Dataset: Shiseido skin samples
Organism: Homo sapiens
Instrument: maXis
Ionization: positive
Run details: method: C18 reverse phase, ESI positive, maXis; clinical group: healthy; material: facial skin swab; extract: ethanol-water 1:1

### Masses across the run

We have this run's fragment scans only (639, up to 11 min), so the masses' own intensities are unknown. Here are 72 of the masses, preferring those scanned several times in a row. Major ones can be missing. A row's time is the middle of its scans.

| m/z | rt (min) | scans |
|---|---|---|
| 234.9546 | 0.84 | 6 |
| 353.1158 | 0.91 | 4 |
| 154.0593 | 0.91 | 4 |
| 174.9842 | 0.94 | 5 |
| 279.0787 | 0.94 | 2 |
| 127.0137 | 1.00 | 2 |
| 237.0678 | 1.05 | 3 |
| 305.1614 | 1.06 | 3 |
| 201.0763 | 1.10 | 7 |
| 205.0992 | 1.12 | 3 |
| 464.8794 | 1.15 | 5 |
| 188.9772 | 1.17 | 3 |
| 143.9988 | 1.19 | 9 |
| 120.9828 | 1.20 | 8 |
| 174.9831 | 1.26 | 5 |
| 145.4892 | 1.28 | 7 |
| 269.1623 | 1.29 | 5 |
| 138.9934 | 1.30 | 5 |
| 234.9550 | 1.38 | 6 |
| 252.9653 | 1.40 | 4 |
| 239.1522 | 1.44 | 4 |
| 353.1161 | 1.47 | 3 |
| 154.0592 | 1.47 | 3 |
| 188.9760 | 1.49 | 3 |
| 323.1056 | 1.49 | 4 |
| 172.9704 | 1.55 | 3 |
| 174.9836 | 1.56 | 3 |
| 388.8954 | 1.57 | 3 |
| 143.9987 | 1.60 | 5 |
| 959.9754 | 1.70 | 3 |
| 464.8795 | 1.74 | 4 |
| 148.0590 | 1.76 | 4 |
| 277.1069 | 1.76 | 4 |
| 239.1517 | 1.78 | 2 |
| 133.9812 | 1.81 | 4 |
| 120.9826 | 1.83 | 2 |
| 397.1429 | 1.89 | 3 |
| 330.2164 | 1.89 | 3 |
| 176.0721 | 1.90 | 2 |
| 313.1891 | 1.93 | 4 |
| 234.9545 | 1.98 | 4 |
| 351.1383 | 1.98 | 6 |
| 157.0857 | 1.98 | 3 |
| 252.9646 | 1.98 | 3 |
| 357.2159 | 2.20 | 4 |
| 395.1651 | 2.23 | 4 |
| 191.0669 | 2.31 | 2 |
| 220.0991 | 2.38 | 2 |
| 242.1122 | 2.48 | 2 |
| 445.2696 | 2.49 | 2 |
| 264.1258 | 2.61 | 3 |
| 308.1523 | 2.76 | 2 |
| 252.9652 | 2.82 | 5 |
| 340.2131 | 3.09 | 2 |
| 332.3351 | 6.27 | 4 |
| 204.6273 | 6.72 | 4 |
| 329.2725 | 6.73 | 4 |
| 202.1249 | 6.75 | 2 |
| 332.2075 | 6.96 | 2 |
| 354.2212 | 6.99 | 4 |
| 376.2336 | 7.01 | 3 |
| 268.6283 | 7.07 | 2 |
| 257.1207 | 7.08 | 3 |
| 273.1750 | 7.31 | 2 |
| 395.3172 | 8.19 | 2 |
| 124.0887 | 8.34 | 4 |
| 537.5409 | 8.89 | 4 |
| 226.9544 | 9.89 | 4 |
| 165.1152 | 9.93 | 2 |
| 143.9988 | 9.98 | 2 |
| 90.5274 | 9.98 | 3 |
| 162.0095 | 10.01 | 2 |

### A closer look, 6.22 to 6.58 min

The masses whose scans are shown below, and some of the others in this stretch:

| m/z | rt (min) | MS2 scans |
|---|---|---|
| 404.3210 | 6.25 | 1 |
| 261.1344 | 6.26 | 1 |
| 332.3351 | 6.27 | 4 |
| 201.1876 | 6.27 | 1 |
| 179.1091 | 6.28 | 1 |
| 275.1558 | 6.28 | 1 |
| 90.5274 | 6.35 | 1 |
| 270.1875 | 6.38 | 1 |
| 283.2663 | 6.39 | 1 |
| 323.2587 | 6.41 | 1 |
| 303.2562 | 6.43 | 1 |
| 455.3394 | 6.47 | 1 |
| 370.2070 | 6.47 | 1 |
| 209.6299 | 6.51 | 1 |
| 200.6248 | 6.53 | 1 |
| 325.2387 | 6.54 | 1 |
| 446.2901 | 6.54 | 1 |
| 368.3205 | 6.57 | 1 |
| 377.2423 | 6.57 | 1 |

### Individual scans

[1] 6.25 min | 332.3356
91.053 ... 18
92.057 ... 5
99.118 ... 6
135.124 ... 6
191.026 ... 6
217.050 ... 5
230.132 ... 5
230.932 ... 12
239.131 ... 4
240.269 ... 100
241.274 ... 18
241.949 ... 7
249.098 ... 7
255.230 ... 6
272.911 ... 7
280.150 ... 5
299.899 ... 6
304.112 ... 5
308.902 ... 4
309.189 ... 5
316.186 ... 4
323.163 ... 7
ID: Benzyl-dimethyl-tetradecylammonium, CCCCCCCCCCCCCC[N+](C)(C)Cc1ccccc1 or a close isomer (C23H42N, [M]+). This scan alone may not settle the call.
Ranked candidates:
- 39% Benzyl-dimethyl-tetradecylammonium, CCCCCCCCCCCCCC[N+](C)(C)Cc1ccccc1 as [M]+
- 4% Piptamine(antibiotic), CCCCCCCCCCCCCCCN(C)Cc1ccccc1 as [M+H]+
- 57% not listed
Assigned peaks:
- m/z 91.053 C7H7+
- m/z 99.118 C7H15+
- m/z 240.269 C16H34N+ (C7H8 lost)

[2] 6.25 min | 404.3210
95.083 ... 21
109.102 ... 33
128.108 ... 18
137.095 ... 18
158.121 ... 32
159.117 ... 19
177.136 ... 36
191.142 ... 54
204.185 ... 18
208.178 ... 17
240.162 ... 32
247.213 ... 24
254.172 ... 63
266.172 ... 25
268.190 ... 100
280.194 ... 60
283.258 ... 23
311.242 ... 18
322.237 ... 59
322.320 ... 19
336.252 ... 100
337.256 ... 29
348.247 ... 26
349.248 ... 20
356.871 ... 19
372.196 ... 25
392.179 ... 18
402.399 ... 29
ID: Best ion formula, uncertain: C25H42NO3+. This scan alone may not settle the call.
Ranked candidates for C25H41NO3 [M+H]+:
- 24% CC(C)(C)c1cc(CCCOC(=O)CNC2CCCCC2)cc(C(C)(C)C)c1O
- 76% not listed
Assigned peaks:
- m/z 109.102 C8H13+
- m/z 128.108 C7H14NO+
- m/z 137.095 C9H13O+
- m/z 159.117 C12H15+
- m/z 191.142 C13H19O+
- m/z 240.162 C13H22NO3+ (C12H20 lost)
- m/z 266.172 C15H24NO3+ (C10H18 lost)
- m/z 268.190 C15H26NO3+ (C10H16 lost)
- m/z 280.194 C16H26NO3+ (C9H16 lost)
- m/z 322.237 C19H32NO3+ (C6H10 lost)
- m/z 336.252 C20H34NO3+ (C5H8 lost)

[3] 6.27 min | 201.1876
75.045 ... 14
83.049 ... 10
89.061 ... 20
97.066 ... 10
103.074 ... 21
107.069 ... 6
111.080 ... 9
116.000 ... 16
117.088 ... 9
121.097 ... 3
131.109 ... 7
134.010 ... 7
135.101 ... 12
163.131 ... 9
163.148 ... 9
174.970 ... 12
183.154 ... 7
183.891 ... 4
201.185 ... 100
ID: Ion formula C12H25O2+; adduct and structure open. This scan alone may not settle the call.

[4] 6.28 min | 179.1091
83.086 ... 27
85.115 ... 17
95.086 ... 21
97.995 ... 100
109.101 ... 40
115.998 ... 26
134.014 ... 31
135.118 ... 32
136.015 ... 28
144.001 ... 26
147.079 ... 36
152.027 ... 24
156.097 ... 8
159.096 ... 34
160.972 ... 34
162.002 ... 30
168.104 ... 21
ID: Precursor loses CO2 to 135.118. Small ions: 135.118 C10H15+. No confident formula. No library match.

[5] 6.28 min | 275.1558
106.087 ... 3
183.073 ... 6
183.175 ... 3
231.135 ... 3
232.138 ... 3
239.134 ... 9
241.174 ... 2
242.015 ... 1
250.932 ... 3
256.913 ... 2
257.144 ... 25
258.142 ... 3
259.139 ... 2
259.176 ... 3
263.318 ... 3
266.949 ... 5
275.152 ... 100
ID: Precursor loses H2O to 257.144, 2 H2O to 239.134. Small ions: 106.087 C4H12NO2+. No confident formula. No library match.

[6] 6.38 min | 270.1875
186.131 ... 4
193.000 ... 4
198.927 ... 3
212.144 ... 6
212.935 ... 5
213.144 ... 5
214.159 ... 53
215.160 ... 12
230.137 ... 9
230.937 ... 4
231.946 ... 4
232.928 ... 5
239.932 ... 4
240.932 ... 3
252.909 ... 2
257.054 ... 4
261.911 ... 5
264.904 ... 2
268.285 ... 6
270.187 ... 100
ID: C18H24NO+; most likely C18H23NO as [M+H]+. No structure assigned. This scan alone may not settle the call.
Assigned peaks:
- m/z 212.144 C15H18N+ (C3H6O lost)
- m/z 214.159 C15H20N+ (C3H4O lost)
- m/z 270.187 C18H24NO+ (precursor)

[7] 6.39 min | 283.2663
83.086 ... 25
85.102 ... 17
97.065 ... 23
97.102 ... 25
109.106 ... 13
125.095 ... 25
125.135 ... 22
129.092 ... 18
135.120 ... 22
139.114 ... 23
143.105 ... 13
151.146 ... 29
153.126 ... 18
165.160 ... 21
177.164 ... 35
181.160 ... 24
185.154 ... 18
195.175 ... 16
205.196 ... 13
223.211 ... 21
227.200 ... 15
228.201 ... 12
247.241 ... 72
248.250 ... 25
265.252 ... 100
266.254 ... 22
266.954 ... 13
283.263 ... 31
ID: Ion formula C18H35O2+; adduct and structure open. This scan alone may not settle the call.
Assigned peaks:
- m/z 83.086 C6H11+
- m/z 85.102 C6H13+ (C12H22O2 lost)
- m/z 97.065 C6H9O+ (C12H26O lost)
- m/z 97.102 C7H13+ (C11H22O2 lost)
- m/z 125.095 C8H13O+ (C10H22O lost)
- m/z 129.092 C7H13O2+ (C11H22 lost)
- m/z 139.114 C9H15O+ (C9H20O lost)
- m/z 143.105 C8H15O2+ (C10H20 lost)
- m/z 151.146 C11H19+ (C7H16O2 lost)
- m/z 153.126 C10H17O+ (C8H18O lost)
- m/z 181.160 C12H21O+ (C6H14O lost)
- m/z 185.154 C11H21O2+ (C7H14 lost)
- m/z 195.175 C13H23O+ (C5H12O lost)
- m/z 205.196 C15H25+
- m/z 227.200 C14H27O2+ (C4H8 lost)
- m/z 247.241 C18H31+ (2 H2O lost)
- m/z 265.252 C18H33O+ (H2O lost)
- m/z 283.263 C18H35O2+ (precursor)

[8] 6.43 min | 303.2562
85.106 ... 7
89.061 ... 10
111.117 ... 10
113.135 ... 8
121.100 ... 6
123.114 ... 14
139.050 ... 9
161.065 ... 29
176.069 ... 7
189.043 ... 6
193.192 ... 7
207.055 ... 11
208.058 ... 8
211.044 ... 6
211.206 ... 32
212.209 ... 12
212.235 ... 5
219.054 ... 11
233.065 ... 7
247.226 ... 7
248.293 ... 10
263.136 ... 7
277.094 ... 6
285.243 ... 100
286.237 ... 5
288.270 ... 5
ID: Tentatively the lipid MG 14:0 (C17H34O4, [M+H]+).
Assigned peaks:
- m/z 111.117 C8H15+ (C9H20O4 lost)
- m/z 121.100 C9H13+
- m/z 211.206 C14H27O+ (C3H8O3 lost)
- m/z 247.226 C14H31O3+ (C3H4O lost)
- m/z 285.243 C17H33O3+ (H2O lost)

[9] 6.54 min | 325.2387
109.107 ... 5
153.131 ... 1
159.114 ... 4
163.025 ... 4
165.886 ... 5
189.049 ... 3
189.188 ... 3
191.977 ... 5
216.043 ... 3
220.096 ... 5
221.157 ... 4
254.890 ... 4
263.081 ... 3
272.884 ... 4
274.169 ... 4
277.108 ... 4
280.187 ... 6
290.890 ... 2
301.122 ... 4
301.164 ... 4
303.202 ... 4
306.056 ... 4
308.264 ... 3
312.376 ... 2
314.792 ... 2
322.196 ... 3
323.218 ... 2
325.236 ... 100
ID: Best ion formula, uncertain: C17H34NaO4+. This ion alone may not settle the call.

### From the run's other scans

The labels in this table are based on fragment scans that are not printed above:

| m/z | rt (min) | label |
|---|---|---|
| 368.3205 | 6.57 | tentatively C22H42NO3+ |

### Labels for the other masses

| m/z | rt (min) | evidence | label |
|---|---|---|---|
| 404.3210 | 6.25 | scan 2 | tentatively C25H42NO3+ |
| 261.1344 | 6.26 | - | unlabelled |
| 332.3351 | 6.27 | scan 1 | likely Benzyl-dimethyl-tetradecylammonium or an isomer, C23H42N [M]+, usually a lab contaminant |
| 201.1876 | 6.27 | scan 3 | probably C12H25O2+ |
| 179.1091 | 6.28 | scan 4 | unlabelled |
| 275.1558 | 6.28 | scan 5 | unlabelled |
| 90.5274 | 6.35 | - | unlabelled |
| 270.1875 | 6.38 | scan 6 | probably C18H23NO [M+H]+ |
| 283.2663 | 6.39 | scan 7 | probably C18H35O2+ |
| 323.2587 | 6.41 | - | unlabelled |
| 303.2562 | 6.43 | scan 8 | tentatively MG 14:0, C17H34O4 [M+H]+ |
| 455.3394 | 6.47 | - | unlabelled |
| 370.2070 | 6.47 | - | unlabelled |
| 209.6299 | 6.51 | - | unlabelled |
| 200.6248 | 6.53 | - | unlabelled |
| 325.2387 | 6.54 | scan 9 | tentatively C17H34NaO4+ |
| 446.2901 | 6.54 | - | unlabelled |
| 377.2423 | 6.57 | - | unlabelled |